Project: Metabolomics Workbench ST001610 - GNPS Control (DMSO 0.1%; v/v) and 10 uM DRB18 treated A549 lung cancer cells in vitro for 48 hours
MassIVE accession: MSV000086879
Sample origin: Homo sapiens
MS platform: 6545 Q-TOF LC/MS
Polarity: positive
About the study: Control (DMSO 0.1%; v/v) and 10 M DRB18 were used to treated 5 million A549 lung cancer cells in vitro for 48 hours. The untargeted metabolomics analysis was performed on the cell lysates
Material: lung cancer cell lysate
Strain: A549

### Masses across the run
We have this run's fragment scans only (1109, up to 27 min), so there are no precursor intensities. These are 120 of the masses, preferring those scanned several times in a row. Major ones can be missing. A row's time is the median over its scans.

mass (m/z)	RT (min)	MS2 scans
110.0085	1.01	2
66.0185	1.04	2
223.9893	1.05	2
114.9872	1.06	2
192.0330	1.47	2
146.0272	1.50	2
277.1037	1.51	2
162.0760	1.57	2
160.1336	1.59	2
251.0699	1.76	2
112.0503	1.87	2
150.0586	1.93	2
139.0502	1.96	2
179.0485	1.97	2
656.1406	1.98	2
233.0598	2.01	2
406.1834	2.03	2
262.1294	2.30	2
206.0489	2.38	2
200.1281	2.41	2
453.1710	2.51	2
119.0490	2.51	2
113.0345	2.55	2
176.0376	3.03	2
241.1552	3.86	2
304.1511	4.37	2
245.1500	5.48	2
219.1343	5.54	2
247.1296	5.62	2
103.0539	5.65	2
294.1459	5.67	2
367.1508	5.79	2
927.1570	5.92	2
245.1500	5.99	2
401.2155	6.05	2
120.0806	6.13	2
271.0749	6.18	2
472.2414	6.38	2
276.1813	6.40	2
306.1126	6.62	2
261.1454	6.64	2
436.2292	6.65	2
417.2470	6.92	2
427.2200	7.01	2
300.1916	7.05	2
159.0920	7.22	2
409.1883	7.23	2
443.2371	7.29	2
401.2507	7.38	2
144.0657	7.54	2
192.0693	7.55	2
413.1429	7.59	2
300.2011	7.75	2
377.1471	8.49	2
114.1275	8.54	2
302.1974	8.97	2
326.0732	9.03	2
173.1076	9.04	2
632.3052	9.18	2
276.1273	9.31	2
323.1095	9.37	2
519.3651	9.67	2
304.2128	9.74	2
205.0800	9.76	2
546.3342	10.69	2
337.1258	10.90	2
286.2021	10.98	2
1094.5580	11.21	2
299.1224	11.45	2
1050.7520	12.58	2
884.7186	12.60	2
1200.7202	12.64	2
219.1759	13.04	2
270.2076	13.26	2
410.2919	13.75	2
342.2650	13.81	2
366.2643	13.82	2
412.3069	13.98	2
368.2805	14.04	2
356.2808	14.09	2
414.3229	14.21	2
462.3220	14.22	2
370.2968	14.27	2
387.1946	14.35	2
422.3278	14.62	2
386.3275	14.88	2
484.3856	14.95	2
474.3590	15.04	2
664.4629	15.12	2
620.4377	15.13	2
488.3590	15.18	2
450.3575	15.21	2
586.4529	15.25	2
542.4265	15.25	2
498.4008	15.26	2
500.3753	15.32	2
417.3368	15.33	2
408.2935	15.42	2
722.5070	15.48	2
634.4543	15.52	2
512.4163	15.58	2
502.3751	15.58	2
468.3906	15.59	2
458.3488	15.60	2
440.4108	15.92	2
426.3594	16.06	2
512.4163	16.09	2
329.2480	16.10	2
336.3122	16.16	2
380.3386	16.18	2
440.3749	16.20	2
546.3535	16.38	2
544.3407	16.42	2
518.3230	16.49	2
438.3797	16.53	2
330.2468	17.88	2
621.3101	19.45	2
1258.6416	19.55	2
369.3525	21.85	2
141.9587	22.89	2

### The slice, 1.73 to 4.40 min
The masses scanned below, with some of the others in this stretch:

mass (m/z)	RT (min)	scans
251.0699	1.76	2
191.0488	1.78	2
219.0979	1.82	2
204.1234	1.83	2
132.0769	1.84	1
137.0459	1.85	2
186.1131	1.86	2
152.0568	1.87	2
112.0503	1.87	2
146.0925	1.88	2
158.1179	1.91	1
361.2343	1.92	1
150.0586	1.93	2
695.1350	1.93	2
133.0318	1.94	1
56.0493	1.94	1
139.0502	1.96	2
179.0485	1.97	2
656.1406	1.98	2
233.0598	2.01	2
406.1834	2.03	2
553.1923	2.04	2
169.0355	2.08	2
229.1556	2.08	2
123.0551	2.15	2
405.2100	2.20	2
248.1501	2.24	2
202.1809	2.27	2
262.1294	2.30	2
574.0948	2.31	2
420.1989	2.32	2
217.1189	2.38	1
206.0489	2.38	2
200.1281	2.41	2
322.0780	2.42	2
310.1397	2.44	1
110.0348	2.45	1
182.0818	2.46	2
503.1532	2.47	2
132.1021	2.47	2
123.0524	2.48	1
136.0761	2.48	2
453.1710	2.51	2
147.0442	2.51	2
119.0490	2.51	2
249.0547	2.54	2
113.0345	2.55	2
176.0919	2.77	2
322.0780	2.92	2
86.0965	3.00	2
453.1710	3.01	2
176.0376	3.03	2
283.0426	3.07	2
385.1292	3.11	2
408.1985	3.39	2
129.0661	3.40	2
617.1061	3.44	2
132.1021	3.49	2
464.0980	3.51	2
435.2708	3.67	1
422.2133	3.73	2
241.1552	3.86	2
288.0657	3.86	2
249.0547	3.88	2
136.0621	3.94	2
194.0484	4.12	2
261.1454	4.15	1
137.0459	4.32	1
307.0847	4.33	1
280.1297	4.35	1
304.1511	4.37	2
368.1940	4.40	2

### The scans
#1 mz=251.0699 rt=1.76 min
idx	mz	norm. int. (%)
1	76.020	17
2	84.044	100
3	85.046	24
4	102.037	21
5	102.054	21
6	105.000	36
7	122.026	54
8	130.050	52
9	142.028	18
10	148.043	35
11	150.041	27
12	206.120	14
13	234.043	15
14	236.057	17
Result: [M+H]+ of C8H14N2O5S; best candidate, uncertain: gamma-Glutamylcysteine, NC(CCC(=O)NC(CS)C(=O)O)C(=O)O.
Possible structures for C8H14N2O5S [M+H]+ (probability): 58% gamma-Glutamylcysteine, NC(CCC(=O)NC(CS)C(=O)O)C(=O)O; 9% glutamylcysteine, NC(CCC(=O)O)C(=O)NC(CS)C(=O)O; 33% none of these
Annotated peaks: 234.043: C8H12NO5S+; 148.043: C5H10NO2S+; 130.050: C5H8NO3+; 122.026: C3H8NO2S+; 105.000: C3H5O2S+; 102.054: C4H8NO2+; 102.037: C4H8NS+; 84.044: C4H6NO+

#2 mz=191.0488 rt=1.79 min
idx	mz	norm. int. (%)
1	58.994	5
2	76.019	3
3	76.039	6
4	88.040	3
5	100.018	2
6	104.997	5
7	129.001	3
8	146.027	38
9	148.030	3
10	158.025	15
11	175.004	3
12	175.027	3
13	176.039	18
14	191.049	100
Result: Ion C6H11N2O3S+, likely [M+H]+ of C6H10N2O3S; structure open. Likely class: Carboxylic acids and derivatives. This scan alone may not settle the call.
Possible structures for C6H10N2O3S [M+H]+ (probability): 17% 2-[[(4R)-1,3-thiazolidine-4-carbonyl]amino]acetic acid, O=C(O)CNC(=O)C1CSCN1 (in silico); 83% none of these
Annotated peaks: 191.049: C6H11N2O3S+ precursor; 146.027: C5H8NO2S+; 88.040: C3H6NO2+; 76.039: C2H6NO2+; 58.994: C2H3S+

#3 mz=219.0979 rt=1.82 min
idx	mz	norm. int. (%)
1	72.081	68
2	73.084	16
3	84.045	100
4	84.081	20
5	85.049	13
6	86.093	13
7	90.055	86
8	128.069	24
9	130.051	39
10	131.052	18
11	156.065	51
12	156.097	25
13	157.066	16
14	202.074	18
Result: Ion C8H15N2O5+, likely [M+H]+ of C8H14N2O5; structure open. This scan alone may not settle the call.
Possible structures for C8H14N2O5 [M+H]+ (probability): 32% CC(NC(=O)CCC(N)C(=O)O)C(=O)O; 4% 3-amino-5-[[(1S)-1-carboxyethyl]amino]-5-oxopentanoic acid, CC(NC(=O)CC(N)CC(=O)O)C(=O)O; 64% none of these
Annotated peaks: 156.065: C7H10NO3+; 130.051: C5H8NO3+; 90.055: C3H8NO2+; 84.081: C5H10N+; 84.045: C4H6NO+; 72.081: C4H10N+

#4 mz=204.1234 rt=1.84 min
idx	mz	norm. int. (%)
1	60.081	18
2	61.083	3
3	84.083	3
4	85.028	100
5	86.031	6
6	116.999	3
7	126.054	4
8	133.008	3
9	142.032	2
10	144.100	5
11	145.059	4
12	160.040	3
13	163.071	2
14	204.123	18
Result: Composition C9H18NO4+; not identified further. This scan alone may not settle the call.
Annotated peaks: 204.123: C9H18NO4+ precursor; 85.028: C4H5O2+; 60.081: C3H10N+

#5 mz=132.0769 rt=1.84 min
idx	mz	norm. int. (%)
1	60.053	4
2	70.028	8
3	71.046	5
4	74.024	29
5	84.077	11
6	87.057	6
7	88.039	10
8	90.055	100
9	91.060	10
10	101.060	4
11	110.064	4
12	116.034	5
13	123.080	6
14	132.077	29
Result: Ion C4H10N3O2+, likely [M+H]+ of C4H9N3O2; structure open. This scan alone may not settle the call.
Possible structures for C4H9N3O2 [M+H]+ (probability): 33% Creatine, CN(CC(=O)O)C(=N)N; 6% 2-carbamimidamidopropanoic acid, CC(NC(=N)N)C(=O)O; 61% none of these
Annotated peaks: 132.077: C4H10N3O2+ precursor; 90.055: C3H8NO2+; 88.039: C3H6NO2+; 74.024: C2H4NO2+; 70.028: C3H4NO+

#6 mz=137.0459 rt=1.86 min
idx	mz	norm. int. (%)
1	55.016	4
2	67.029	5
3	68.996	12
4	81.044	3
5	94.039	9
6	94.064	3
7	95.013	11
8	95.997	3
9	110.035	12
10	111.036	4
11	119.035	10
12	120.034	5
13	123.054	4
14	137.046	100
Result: [M+H]+ of C5H4N4O; a weak lead is Allopurinol, Oc1ncnc2n[nH]cc12 or something close to it.

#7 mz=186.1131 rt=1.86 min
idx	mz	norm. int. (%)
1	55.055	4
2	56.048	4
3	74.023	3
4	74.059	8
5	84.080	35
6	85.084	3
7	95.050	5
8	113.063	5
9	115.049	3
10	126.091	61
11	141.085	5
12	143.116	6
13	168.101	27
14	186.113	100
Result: Ion C9H16NO3+, likely [M+H]+ of C9H15NO3; structure open.
Annotated peaks: 186.113: C9H16NO3+ precursor; 168.101: C9H14NO2+; 126.091: C7H12NO+; 84.080: C5H10N+; 74.059: C3H8NO+; 74.023: C2H4NO2+; 55.055: C4H7+

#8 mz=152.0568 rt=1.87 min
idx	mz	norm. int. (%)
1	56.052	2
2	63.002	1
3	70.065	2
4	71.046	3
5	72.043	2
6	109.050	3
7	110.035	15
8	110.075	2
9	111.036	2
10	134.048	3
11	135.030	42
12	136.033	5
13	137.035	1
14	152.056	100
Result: Composition C5H6N5O+; not identified further. This scan alone may not settle the call.
Annotated peaks: 152.056: C5H6N5O+ precursor; 135.030: C5H3N4O+; 110.035: C4H4N3O+; 109.050: C4H5N4+

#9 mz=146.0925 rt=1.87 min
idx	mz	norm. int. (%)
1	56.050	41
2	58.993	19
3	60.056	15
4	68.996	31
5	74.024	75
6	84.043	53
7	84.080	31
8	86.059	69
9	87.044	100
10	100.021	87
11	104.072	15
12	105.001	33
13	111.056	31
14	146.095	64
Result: Fragments with one fitting formula: 87.044 C4H7O2+, 84.080 C5H10N+, 84.043 C4H6NO+, 74.024 C2H4NO2+, 56.050 C3H6N+. Possible markers: 84.080 (lysine or pipecolate immonium), 84.043 (glutamate or glutamine fragment).

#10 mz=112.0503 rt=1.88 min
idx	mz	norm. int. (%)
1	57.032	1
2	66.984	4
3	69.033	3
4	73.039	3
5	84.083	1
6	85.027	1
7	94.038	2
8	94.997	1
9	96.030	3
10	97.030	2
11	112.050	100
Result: Tentative composition C4H6N3O+. This scan alone may not settle the call.

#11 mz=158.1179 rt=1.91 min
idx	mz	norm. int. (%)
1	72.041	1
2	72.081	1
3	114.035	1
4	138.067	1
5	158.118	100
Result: Ion C8H16NO2+, likely [M+H]+ of C8H15NO2; structure open.

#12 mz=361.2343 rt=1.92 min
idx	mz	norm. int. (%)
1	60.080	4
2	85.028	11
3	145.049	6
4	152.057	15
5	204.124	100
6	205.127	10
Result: Candidate ion formulas, none certain: C17H33N2O6+ 0.60. Top candidate: [M+H]+ of C17H32N2O6. If C17H33N2O6+: fragments: 204.124 C9H18NO4+, 145.049 C6H9O4+, 85.028 C4H5O2+, 60.080 C3H10N+.

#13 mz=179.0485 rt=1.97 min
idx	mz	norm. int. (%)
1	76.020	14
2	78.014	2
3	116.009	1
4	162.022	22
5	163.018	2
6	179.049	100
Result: Likely Cys-gly, NC(CS)C(=O)NCC(=O)O or a close isomer (C5H10N2O3S, [M+H]+). This scan alone may not settle the call.
Annotated peaks: 179.049: C5H11N2O3S+ precursor; 162.022: C5H8NO3S+

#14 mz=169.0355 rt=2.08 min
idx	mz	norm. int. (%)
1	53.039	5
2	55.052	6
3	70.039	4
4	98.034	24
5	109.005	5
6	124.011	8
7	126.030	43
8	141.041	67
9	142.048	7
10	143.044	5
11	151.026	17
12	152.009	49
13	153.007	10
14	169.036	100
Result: [M+H]+ of C5H4N4O3, probably Uric acid, O=c1[nH]c(=O)c2[nH]c(O)nc2[nH]1. This scan alone may not settle the call.
Possible structures for C5H4N4O3 [M+H]+ (probability): 83% Uric acid, O=c1[nH]c(=O)c2[nH]c(O)nc2[nH]1; 3% 2,4-dihydro-1H-pyrazolo[4,3-d]pyrimidine-3,5,7-trione, O=c1[nH]c(=O)c2[nH][nH]c(=O)c2[nH]1; 14% none of these
Annotated peaks: 169.036: C5H5N4O3+ precursor; 151.026: C5H3N4O2+; 141.041: C4H5N4O2+; 126.030: C4H4N3O2+

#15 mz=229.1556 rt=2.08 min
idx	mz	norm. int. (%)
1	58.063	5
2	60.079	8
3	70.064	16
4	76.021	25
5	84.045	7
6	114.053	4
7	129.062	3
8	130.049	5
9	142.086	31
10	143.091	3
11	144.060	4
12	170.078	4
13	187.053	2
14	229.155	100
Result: Composition C11H21N2O3+; not identified further. This scan alone may not settle the call.

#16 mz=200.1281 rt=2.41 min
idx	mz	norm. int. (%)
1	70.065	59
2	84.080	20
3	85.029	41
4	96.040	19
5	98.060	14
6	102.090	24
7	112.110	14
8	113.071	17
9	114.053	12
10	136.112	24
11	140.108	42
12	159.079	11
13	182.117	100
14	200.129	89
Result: Ion C10H18NO3+, likely [M+H]+ of C10H17NO3; structure open. This scan alone may not settle the call.
Annotated peaks: 200.129: C10H18NO3+ precursor; 182.117: C10H16NO2+; 136.112: C9H14N+; 102.090: C5H12NO+; 98.060: C5H8NO+; 85.029: C4H5O2+; 84.080: C5H10N+; 70.065: C4H8N+

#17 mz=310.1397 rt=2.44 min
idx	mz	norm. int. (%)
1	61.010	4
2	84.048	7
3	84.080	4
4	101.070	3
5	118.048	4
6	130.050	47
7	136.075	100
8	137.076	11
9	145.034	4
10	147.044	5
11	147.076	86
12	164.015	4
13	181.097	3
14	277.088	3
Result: Likely tyrosylglutamine, NC(=O)CCC(NC(=O)C(N)Cc1ccc(O)cc1)C(=O)O or a close isomer (C14H19N3O5, [M+H]+).
Annotated peaks: 147.076: C5H11N2O3+; 147.044: C9H7O2+; 136.075: C8H10NO+; 130.050: C5H8NO3+

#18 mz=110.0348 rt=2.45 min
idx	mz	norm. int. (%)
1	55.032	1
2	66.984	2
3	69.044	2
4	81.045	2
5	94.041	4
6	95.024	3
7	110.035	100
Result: No confident match or formula.

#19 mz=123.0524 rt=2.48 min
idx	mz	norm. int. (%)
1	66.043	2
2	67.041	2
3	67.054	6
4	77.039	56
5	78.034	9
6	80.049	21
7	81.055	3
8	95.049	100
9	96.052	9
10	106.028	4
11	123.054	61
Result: Fragments with one fitting formula: 80.049 C5H6N+.

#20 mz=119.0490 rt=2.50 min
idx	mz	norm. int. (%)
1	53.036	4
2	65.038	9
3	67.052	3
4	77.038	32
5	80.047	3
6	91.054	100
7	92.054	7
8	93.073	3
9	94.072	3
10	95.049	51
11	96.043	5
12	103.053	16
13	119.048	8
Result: Composition C8H7O+; not identified further. Possibly formed in the source.
Annotated peaks: 91.054: C7H7+; 77.038: C6H5+; 65.038: C5H5+

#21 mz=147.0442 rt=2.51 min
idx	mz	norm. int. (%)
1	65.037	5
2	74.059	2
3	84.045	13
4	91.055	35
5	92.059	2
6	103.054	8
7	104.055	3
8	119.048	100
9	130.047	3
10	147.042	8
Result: Composition C9H7O2+; not identified further. Possibly formed in the source.
Annotated peaks: 147.042: C9H7O2+ precursor; 119.048: C8H7O+; 103.054: C8H7+; 91.055: C7H7+

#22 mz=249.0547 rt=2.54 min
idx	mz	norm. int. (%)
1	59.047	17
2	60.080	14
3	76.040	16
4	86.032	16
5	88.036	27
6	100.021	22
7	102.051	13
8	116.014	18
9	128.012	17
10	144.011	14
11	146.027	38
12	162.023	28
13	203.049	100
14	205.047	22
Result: Ion C8H13N2O5S+, likely [M+H]+ of C8H12N2O5S; structure open. This scan alone may not settle the call.
Annotated peaks: 203.049: C7H11N2O3S+; 146.027: C5H8NO2S+; 144.011: C5H6NO2S+; 100.021: C4H6NS+; 76.040: C2H6NO2+; 60.080: C3H10N+

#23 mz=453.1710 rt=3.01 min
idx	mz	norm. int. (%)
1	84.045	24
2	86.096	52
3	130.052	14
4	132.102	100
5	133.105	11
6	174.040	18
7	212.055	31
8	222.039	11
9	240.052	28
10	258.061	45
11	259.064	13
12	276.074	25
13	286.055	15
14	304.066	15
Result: Tentative composition C17H29N2O12+. Likely class: Carboxylic acids and derivatives.
Annotated peaks: 304.066: C11H14NO9+; 258.061: C10H12NO7+; 240.052: C13H8N2O3+•; 222.039: C10H8NO5+; 212.055: C9H10NO5+; 174.040: C6H8NO5+; 132.102: C6H14NO2+; 130.052: C8H6N2+•; 86.096: C5H12N+; 84.045: C4H6NO+

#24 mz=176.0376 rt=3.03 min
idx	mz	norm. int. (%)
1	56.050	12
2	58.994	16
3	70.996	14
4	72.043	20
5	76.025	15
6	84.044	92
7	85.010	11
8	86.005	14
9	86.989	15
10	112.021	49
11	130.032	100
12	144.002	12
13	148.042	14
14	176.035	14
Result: Composition C6H10NO3S+; not identified further. Likely class: Carboxylic acids and derivatives.
Annotated peaks: 148.042: C5H10NO2S+; 130.032: C5H8NOS+; 112.021: C5H6NS+; 86.989: C3H3OS+; 86.005: C3H4NS+; 85.010: C4H5S+; 84.044: C4H6NO+; 56.050: C3H6N+

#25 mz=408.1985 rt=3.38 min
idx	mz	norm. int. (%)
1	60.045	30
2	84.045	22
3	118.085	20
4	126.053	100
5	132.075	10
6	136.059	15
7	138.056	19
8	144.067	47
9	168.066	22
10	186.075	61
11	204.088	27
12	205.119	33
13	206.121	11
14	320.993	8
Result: Ion C16H30N3O9+, likely [M+H]+ of C16H29N3O9; structure open.
Possible structures for C16H29N3O9 [M+H]+ (probability): 20% CC(=O)NC1C(OCC(N)C(=O)NC(C(=O)O)C(C)C)OC(CO)C(O)C1O (in silico); 80% none of these
Annotated peaks: 205.119: C8H17N2O4+; 204.088: C8H14NO5+; 186.075: C8H12NO4+; 168.066: C8H10NO3+; 138.056: C7H8NO2+; 84.045: C4H6NO+; 60.045: C2H6NO+

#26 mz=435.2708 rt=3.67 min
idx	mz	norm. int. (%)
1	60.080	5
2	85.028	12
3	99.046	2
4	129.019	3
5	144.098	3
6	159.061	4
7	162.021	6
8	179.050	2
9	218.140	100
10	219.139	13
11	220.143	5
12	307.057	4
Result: Composition C20H39N2O8+; not identified further. Likely class: Fatty Acyls.
Annotated peaks: 218.140: C10H20NO4+; 85.028: C4H5O2+; 60.080: C3H10N+

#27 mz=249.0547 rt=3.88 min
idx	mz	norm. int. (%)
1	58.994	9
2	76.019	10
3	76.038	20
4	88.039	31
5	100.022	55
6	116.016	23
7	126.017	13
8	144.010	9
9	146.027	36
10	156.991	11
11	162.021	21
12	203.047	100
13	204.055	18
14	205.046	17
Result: Ion C8H13N2O5S+, likely [M+H]+ of C8H12N2O5S; structure open.
Possible structures for C8H12N2O5S [M+H]+ (probability): 17% CC1(C(=O)O)NC(C(=O)NCC(=O)O)CS1 (in silico); 3% O=C(O)CNC(=O)C1CSCC(C(=O)O)N1 (in silico); 80% none of these
Annotated peaks: 203.047: C7H11N2O3S+; 162.021: C5H8NO3S+; 146.027: C5H8NO2S+; 116.016: C4H6NOS+; 100.022: C4H6NS+; 88.039: C3H6NO2+; 76.038: C2H6NO2+

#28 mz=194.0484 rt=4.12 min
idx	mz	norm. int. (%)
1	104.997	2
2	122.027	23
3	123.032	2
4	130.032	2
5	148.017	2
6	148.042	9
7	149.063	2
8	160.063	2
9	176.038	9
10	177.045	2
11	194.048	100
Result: Ion C6H12NO4S+, likely [M+H]+ of C6H11NO4S; structure open.
Possible structures for C6H11NO4S [M+H]+ (probability): 49% Lactoylcysteine, CC(O)C(=O)NC(CS)C(=O)O; 3% S-(2-Carboxyethyl)-L-cysteine, NC(CSCCC(=O)O)C(=O)O; 48% none of these
Annotated peaks: 194.048: C6H12NO4S+ precursor; 176.038: C6H10NO3S+; 148.042: C5H10NO2S+; 130.032: C5H8NOS+; 122.027: C3H8NO2S+

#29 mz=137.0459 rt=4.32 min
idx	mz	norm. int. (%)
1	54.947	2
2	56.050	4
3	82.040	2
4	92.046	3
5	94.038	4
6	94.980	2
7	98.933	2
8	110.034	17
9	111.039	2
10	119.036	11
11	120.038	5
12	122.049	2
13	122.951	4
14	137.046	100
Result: Ion C5H5N4O+, likely [M+H]+ of C5H4N4O; structure open.
Possible structures for C5H4N4O [M+H]+ (probability): 34% Hypoxanthine, Oc1ncnc2nc[nH]c12; 14% Allopurinol, Oc1ncnc2n[nH]cc12; 8% 9-hydroxypurine, On1cnc2cncnc21; 44% none of these
Annotated peaks: 137.046: C5H5N4O+ precursor; 119.036: C5H3N4+; 110.034: C4H4N3O+; 82.040: C3H4N3+

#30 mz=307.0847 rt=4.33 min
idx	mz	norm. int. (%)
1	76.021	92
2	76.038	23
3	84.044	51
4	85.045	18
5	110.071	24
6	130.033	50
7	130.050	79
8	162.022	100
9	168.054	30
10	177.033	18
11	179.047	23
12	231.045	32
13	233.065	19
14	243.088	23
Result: Fragments with one fitting formula: 84.044 C4H6NO+. Possible markers: 84.044 (glutamate or glutamine fragment).

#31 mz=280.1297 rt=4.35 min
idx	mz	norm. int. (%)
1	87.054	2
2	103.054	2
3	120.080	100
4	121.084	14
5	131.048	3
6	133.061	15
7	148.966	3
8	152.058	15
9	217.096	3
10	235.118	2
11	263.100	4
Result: [M+H]+ of C13H17N3O4; a weak lead is Phe-Asn, NC(=O)CC(NC(=O)C(N)Cc1ccccc1)C(=O)O or something close to it.
Annotated peaks: 152.058: C7H8N2O2+•; 133.061: C4H9N2O3+; 120.080: C8H10N+

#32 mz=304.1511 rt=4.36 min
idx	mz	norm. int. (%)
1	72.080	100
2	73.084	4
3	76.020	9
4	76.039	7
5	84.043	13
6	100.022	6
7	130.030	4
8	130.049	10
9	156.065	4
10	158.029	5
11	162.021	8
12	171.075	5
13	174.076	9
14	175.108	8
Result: Ion C12H22N3O6+, likely [M+H]+ of C12H21N3O6; structure open.
Possible structures for C12H21N3O6 [M+H]+ (probability): 11% gamma-Glu-Val-Gly, CC(C)C(NC(=O)CCC(N)C(=O)O)C(=O)NCC(=O)O; 89% none of these
Annotated peaks: 175.108: C7H15N2O3+; 174.076: C7H12NO4+; 130.049: C5H8NO3+; 84.043: C4H6NO+; 76.039: C2H6NO2+; 72.080: C4H10N+

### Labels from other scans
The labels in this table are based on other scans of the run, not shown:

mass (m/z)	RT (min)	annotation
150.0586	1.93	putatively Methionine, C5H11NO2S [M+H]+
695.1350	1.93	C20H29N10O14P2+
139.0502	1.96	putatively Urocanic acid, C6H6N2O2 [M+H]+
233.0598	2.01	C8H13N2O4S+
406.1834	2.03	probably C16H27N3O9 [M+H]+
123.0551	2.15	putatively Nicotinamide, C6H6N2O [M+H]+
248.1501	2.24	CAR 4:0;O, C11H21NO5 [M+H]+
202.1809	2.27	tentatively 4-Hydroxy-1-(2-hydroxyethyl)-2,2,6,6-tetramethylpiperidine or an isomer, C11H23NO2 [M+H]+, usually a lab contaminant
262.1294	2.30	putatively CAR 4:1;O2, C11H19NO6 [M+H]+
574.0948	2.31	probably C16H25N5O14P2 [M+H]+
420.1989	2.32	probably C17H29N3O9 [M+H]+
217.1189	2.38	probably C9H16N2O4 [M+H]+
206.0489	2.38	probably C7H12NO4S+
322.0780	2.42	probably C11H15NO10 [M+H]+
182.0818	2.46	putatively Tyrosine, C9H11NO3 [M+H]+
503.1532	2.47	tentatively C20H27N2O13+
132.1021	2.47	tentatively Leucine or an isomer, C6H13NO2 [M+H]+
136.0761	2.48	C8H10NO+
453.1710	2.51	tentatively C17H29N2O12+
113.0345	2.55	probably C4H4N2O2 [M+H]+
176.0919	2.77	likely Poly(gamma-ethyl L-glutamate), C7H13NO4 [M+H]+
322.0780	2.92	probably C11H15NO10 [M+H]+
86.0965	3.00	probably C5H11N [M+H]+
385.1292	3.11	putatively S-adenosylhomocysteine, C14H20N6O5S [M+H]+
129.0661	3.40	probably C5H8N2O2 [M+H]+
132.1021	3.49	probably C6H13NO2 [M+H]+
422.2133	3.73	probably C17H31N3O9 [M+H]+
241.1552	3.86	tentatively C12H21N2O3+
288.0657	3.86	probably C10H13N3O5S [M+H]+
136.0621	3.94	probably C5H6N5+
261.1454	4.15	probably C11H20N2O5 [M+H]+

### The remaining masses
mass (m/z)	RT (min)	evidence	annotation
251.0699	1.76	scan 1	tentatively gamma-Glutamylcysteine, C8H14N2O5S [M+H]+
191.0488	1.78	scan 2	probably C6H10N2O3S [M+H]+
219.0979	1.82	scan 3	probably C8H14N2O5 [M+H]+
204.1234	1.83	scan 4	probably C9H18NO4+
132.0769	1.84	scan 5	probably C4H9N3O2 [M+H]+
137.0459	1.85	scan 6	tentatively Allopurinol or an isomer, C5H4N4O [M+H]+
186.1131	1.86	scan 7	probably C9H15NO3 [M+H]+
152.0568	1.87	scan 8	probably C5H6N5O+
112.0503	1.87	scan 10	tentatively C4H6N3O+
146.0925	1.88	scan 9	not assigned
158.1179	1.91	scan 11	probably C8H15NO2 [M+H]+
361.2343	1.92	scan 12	not assigned
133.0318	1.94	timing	probably [M+H-NH3]+ of the molecule that gives 150.0586 (putatively Methionine)
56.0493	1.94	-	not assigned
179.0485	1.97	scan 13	likely Cys-gly or an isomer, C5H10N2O3S [M+H]+
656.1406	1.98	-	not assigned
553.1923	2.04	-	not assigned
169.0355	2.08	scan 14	likely Uric acid, C5H4N4O3 [M+H]+
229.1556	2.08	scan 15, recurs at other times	probably C11H21N2O3+ (perhaps background, or a peak's tail)
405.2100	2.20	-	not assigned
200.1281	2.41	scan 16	probably C10H17NO3 [M+H]+
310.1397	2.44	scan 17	likely tyrosylglutamine or an isomer, C14H19N3O5 [M+H]+
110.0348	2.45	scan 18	not assigned
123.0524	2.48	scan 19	not assigned
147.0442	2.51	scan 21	C9H7O2+
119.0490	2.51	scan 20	C8H7O+
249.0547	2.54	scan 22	probably C8H12N2O5S [M+H]+
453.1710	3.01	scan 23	tentatively C17H29N2O12+
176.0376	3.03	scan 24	C6H10NO3S+
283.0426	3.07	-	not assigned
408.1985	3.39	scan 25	probably C16H29N3O9 [M+H]+
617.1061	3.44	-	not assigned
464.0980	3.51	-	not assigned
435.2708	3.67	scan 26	C20H39N2O8+
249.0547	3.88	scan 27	probably C8H12N2O5S [M+H]+
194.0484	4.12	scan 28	probably C6H11NO4S [M+H]+
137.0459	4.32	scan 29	probably C5H4N4O [M+H]+
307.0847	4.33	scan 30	not assigned
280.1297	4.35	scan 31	tentatively Phe-Asn or an isomer, C13H17N3O4 [M+H]+
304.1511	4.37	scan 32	probably C12H21N3O6 [M+H]+
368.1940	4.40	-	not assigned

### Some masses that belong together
- At 1.93 min, 2 masses probably come from one molecule, putatively Methionine (C5H11NO2S): 150.0586 [M+H]+ and 133.0318 [M+H-NH3]+.